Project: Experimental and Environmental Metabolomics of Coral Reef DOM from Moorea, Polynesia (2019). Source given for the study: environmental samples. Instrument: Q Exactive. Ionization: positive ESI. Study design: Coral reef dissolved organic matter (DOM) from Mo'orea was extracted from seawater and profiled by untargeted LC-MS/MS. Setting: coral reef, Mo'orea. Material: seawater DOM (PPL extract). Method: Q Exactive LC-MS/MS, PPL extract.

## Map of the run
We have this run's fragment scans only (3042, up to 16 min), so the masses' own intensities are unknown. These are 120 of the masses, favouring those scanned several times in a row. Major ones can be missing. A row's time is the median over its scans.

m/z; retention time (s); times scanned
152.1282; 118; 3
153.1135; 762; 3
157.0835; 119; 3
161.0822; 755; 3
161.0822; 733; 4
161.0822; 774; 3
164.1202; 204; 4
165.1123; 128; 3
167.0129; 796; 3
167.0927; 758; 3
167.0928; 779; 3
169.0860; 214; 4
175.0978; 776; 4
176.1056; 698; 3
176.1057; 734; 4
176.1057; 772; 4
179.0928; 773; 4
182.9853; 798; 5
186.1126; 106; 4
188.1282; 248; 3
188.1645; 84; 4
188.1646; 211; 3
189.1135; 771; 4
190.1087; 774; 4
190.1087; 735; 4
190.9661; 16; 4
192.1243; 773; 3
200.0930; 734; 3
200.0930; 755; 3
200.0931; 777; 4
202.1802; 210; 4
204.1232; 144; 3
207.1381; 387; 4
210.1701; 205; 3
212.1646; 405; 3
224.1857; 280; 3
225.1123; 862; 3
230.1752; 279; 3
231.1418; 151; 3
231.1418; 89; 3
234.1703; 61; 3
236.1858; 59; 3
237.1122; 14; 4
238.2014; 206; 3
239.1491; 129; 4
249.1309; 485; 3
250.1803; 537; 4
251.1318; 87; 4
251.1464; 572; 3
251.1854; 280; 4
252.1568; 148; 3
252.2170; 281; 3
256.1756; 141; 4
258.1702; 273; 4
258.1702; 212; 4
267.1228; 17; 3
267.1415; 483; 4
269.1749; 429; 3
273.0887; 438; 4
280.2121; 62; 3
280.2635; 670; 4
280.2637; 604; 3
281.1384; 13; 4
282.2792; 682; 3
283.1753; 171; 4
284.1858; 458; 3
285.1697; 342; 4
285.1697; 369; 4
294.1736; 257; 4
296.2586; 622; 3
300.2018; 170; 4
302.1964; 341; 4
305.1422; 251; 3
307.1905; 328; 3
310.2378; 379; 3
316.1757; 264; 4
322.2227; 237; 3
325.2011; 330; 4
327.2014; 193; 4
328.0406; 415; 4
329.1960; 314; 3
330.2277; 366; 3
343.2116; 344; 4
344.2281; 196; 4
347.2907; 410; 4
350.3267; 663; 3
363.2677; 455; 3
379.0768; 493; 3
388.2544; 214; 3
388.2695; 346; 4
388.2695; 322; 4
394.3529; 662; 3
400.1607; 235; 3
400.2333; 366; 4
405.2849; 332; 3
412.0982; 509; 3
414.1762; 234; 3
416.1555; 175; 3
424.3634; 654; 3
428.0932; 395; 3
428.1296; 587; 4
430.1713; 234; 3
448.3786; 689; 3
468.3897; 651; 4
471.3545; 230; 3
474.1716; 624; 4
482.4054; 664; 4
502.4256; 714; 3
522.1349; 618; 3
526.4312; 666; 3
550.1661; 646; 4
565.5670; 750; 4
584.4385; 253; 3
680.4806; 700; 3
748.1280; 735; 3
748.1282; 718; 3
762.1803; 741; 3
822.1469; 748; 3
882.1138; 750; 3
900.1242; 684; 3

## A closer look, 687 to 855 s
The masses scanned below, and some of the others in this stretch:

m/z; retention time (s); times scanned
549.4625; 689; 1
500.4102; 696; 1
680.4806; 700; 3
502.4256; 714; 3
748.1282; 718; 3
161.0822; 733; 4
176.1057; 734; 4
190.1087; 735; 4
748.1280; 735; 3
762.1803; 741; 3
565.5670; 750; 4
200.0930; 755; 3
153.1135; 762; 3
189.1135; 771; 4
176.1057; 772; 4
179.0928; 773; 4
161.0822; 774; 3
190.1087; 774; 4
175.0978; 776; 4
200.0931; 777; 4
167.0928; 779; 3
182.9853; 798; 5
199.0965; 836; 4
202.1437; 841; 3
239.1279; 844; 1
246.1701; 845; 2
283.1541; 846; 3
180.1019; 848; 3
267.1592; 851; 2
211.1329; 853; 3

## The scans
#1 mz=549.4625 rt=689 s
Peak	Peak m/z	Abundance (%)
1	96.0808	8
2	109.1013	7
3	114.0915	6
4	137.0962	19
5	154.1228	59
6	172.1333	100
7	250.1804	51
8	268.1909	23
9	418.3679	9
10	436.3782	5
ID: Ion formula probably C33H61N2O4+. Another ion of the same compound would help confirm this.
Peak assignments: 96.0808 C6H10N+ | 109.1013 C8H13+ | 114.0915 C6H12NO+ | 137.0962 C9H13O+ | 154.1228 C9H16NO+ | 172.1333 C9H18NO2+ | 250.1804 C15H24NO2+ | 268.1909 C15H26NO3+ | 418.3679 C27H48NO2+ (C6H13NO2 lost) | 436.3782 C27H50NO3+ (C6H11NO lost)

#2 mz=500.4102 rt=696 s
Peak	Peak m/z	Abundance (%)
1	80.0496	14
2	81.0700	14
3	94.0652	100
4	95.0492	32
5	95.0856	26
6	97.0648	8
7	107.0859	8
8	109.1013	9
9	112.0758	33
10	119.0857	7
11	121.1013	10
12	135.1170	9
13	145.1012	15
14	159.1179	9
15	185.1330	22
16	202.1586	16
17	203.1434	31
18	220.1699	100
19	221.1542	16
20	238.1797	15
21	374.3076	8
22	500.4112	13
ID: Ion formula C32H54NO3+; adduct and structure open.
Peak assignments: 80.0496 C5H6N+ | 81.0700 C6H9+ | 94.0652 C6H8N+ | 95.0492 C6H7O+ | 95.0856 C7H11+ | 97.0648 C6H9O+ | 107.0859 C8H11+ | 109.1013 C8H13+ | 112.0758 C6H10NO+ | 119.0857 C9H11+ | 135.1170 C10H15+ | 145.1012 C11H13+ | 159.1179 C12H15+ | 185.1330 C14H17+ | 202.1586 C14H20N+ | 203.1434 C14H19O+ | 220.1699 C14H22NO+ | 221.1542 C14H21O2+ | 238.1797 C14H24NO2+ | 500.4112 precursor

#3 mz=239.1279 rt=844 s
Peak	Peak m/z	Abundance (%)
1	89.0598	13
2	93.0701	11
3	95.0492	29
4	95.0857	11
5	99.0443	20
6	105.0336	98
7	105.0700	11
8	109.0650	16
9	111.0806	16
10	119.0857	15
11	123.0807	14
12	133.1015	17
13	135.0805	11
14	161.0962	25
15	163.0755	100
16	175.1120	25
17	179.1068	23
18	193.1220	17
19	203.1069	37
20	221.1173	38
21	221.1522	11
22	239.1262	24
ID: Ion C13H19O4+, likely [M+H]+ of C13H18O4; structure open.
Peak assignments: 89.0598 C4H9O2+ (C9H10O2 lost) | 93.0701 C7H9+ (C6H10O4 lost) | 95.0492 C6H7O+ (C7H12O3 lost) | 95.0857 C7H11+ (C6H8O4 lost) | 99.0443 C5H7O2+ (C8H12O2 lost) | 105.0336 C7H5O+ (C6H14O3 lost) | 105.0700 C8H9+ (C5H10O4 lost) | 109.0650 C7H9O+ (C6H10O3 lost) | 111.0806 C7H11O+ (C6H8O3 lost) | 119.0857 C9H11+ (C4H8O4 lost) | 135.0805 C9H11O+ (C4H8O3 lost) | 161.0962 C11H13O+ (C2H6O3 lost) | 163.0755 C10H11O2+ (C3H8O2 lost) | 175.1120 C12H15O+ (CH2O2 + H2O lost) | 179.1068 C11H15O2+ (C2H4O2 lost) | 193.1220 C12H17O2+ (CH2O2 lost) | 203.1069 C13H15O2+ (2 H2O lost) | 221.1173 C13H17O3+ (H2O lost) | 239.1262 precursor

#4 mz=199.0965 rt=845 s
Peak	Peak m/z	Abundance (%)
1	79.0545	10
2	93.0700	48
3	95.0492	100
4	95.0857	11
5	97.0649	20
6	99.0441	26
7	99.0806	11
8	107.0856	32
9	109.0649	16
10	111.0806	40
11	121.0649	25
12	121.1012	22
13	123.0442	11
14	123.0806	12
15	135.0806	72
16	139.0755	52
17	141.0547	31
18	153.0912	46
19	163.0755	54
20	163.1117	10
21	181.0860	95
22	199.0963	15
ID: Ion formula C10H15O4+; adduct and structure open.
Peak assignments: 79.0545 C6H7+ (C4H8O4 lost) | 93.0700 C7H9+ (C3H6O4 lost) | 95.0492 C6H7O+ (C4H8O3 lost) | 95.0857 C7H11+ (C3H4O4 lost) | 97.0649 C6H9O+ (C4H6O3 lost) | 99.0441 C5H7O2+ (C5H8O2 lost) | 99.0806 C6H11O+ (C4H4O3 lost) | 107.0856 C8H11+ (C2H4O4 lost) | 109.0649 C7H9O+ (C3H6O3 lost) | 111.0806 C7H11O+ (C3H4O3 lost) | 121.0649 C8H9O+ (C2H6O3 lost) | 123.0442 C7H7O2+ (C3H8O2 lost) | 135.0806 C9H11O+ (CH2O2 + H2O lost) | 139.0755 C8H11O2+ (C2H4O2 lost) | 141.0547 C7H9O3+ (C3H6O lost) | 153.0912 C9H13O2+ (CH2O2 lost) | 163.0755 C10H11O2+ (2 H2O lost) | 181.0860 C10H13O3+ (H2O lost) | 199.0963 precursor

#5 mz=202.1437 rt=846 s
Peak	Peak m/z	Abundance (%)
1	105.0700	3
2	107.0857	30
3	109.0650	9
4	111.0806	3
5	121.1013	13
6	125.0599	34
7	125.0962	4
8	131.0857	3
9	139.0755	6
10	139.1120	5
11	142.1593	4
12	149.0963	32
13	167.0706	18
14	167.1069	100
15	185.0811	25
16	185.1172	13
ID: Ion C10H20NO3+, likely [M+NH4]+ of C10H16O3; structure open.
Peak assignments: 107.0857 C8H11+ | 109.0650 C7H9O+ | 125.0599 C7H9O2+ | 139.0755 C8H11O2+ | 139.1120 C9H15O+ (CH5NO2 lost) | 149.0963 C10H13O+ (2 H2O + NH3 lost) | 167.1069 C10H15O2+ (H2O + NH3 lost) | 185.1172 C10H17O3+ (NH3 lost)

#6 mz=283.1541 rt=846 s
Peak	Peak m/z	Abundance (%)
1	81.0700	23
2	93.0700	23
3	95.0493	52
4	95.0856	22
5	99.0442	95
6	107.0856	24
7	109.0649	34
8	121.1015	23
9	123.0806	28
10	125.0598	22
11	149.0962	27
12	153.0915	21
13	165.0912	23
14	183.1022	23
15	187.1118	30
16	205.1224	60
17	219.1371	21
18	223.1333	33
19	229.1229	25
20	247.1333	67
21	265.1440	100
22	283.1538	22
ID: Ion formula C15H23O5+; adduct and structure open.
Peak assignments: 81.0700 C6H9+ | 93.0700 C7H9+ (C8H14O5 lost) | 95.0493 C6H7O+ (C9H16O4 lost) | 95.0856 C7H11+ (C8H12O5 lost) | 99.0442 C5H7O2+ (C10H16O3 lost) | 107.0856 C8H11+ (C7H12O5 lost) | 109.0649 C7H9O+ (C8H14O4 lost) | 125.0598 C7H9O2+ (C8H14O3 lost) | 149.0962 C10H13O+ (C5H10O4 lost) | 153.0915 C9H13O2+ (C6H10O3 lost) | 165.0912 C10H13O2+ (C5H10O3 lost) | 183.1022 C10H15O3+ (C5H8O2 lost) | 187.1118 C13H15O+ | 205.1224 C13H17O2+ (C2H6O3 lost) | 219.1371 C14H19O2+ (CH2O2 + H2O lost) | 223.1333 C13H19O3+ (C2H4O2 lost) | 229.1229 C15H17O2+ (3 H2O lost) | 247.1333 C15H19O3+ (2 H2O lost) | 265.1440 C15H21O4+ (H2O lost) | 283.1538 precursor

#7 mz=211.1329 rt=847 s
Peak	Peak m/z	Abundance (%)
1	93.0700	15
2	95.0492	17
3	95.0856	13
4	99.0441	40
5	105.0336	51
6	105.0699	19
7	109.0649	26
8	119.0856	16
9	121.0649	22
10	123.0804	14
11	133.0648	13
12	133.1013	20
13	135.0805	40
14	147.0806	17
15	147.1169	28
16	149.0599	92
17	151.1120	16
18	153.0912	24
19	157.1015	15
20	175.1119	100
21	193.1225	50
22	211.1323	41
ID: Ion formula C12H19O3+; adduct and structure open.
Peak assignments: 93.0700 C7H9+ (C5H10O3 lost) | 95.0492 C6H7O+ (C6H12O2 lost) | 95.0856 C7H11+ (C5H8O3 lost) | 99.0441 C5H7O2+ (C7H12O lost) | 105.0336 C7H5O+ | 105.0699 C8H9+ (C4H10O3 lost) | 109.0649 C7H9O+ (C5H10O2 lost) | 119.0856 C9H11+ (C3H8O3 lost) | 121.0649 C8H9O+ (C4H10O2 lost) | 133.0648 C9H9O+ | 135.0805 C9H11O+ (C3H8O2 lost) | 147.0806 C10H11O+ | 147.1169 C11H15+ (CH2O2 + H2O lost) | 149.0599 C9H9O2+ | 151.1120 C10H15O+ (C2H4O2 lost) | 153.0912 C9H13O2+ (C3H6O lost) | 157.1015 C12H13+ (3 H2O lost) | 175.1119 C12H15O+ (2 H2O lost) | 193.1225 C12H17O2+ (H2O lost) | 211.1323 precursor

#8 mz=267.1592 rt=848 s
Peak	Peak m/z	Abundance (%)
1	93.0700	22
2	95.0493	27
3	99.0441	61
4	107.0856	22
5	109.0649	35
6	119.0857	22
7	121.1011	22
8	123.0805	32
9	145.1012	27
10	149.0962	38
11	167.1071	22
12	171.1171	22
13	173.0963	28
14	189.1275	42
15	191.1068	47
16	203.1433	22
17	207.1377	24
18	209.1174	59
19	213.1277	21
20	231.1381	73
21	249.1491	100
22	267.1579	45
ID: Ion formula C15H23O4+; adduct and structure open.
Peak assignments: 93.0700 C7H9+ (C8H14O4 lost) | 95.0493 C6H7O+ (C9H16O3 lost) | 99.0441 C5H7O2+ (C10H16O2 lost) | 107.0856 C8H11+ (C7H12O4 lost) | 109.0649 C7H9O+ (C8H14O3 lost) | 119.0857 C9H11+ (C6H12O4 lost) | 145.1012 C11H13+ (C4H10O4 lost) | 149.0962 C10H13O+ (C5H10O3 lost) | 167.1071 C10H15O2+ (C5H8O2 lost) | 171.1171 C13H15+ | 173.0963 C12H13O+ | 189.1275 C13H17O+ (C2H6O3 lost) | 191.1068 C12H15O2+ (C3H8O2 lost) | 203.1433 C14H19O+ (CH2O2 + H2O lost) | 207.1377 C13H19O2+ (C2H4O2 lost) | 209.1174 C12H17O3+ (C3H6O lost) | 213.1277 C15H17O+ (3 H2O lost) | 231.1381 C15H19O2+ (2 H2O lost) | 249.1491 C15H21O3+ (H2O lost) | 267.1579 precursor

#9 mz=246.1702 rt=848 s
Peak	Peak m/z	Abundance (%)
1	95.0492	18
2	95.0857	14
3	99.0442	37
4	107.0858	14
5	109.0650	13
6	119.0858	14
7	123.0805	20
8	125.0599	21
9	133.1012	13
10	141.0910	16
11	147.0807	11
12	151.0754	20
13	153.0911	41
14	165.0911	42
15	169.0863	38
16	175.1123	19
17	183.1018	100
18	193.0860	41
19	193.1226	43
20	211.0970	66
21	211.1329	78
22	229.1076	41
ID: Ion C12H24NO4+, likely [M+NH4]+ of C12H20O4; structure open.
Peak assignments: 95.0492 C6H7O+ | 95.0857 C7H11+ (C5H13NO4 lost) | 99.0442 C5H7O2+ (C7H17NO2 lost) | 107.0858 C8H11+ | 109.0650 C7H9O+ | 119.0858 C9H11+ | 125.0599 C7H9O2+ | 141.0910 C8H13O2+ (C4H11NO2 lost) | 147.0807 C10H11O+ | 151.0754 C9H11O2+ | 153.0911 C9H13O2+ | 165.0911 C10H13O2+ | 169.0863 C9H13O3+ | 175.1123 C12H15O+ | 183.1018 C10H15O3+ | 193.1226 C12H17O2+ (2 H2O + NH3 lost) | 211.1329 C12H19O3+ (H2O + NH3 lost)

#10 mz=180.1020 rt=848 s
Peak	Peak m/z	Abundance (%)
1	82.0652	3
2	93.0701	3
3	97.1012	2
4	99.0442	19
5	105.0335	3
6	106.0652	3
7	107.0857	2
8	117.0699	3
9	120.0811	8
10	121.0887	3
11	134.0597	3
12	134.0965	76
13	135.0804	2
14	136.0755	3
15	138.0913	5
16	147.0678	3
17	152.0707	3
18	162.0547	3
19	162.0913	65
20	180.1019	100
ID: Ion C10H14NO2+, likely [M+H]+ of C10H13NO2; structure open.
Peak assignments: 82.0652 C5H8N+ (C5H6O2 lost) | 99.0442 C5H7O2+ (C5H7N lost) | 106.0652 C7H8N+ (C3H6O2 lost) | 120.0811 C8H10N+ (C2H4O2 lost) | 134.0597 C8H8NO+ (C2H6O lost) | 134.0965 C9H12N+ (CH2O2 lost) | 138.0913 C8H12NO+ (C2H2O lost) | 152.0707 C8H10NO2+ (C2H4 lost) | 162.0913 C10H12NO+ (H2O lost) | 180.1019 precursor

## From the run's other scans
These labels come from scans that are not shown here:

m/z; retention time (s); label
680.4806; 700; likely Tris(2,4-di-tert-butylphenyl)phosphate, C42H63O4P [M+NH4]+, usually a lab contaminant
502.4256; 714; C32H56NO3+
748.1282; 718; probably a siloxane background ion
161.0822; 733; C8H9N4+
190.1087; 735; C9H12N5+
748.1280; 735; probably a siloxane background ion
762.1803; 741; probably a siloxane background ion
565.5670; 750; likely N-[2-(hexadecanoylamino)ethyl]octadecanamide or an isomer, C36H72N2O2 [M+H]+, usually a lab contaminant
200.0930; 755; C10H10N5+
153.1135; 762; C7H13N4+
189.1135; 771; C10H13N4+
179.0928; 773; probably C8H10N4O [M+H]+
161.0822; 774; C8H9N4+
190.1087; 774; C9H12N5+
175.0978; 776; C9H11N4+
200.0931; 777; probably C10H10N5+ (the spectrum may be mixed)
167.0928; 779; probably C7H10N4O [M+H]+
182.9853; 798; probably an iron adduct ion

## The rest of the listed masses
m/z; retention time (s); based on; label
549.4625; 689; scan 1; tentatively C33H61N2O4+
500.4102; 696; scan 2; C32H54NO3+
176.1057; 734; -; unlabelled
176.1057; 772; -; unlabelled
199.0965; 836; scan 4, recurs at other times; C10H15O4+ (perhaps background, or a peak's tail)
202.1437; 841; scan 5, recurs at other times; probably C10H16O3 [M+NH4]+ (perhaps background, or a peak's tail)
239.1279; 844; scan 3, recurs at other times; probably C13H18O4 [M+H]+ (perhaps background, or a peak's tail)
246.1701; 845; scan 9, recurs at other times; probably C12H20O4 [M+NH4]+ (perhaps background, or a peak's tail)
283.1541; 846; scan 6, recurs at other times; C15H23O5+ (perhaps background, or a peak's tail)
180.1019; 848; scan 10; probably C10H13NO2 [M+H]+
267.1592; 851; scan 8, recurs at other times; C15H23O4+ (perhaps background, or a peak's tail)
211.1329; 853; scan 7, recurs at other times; C12H19O3+ (perhaps background, or a peak's tail)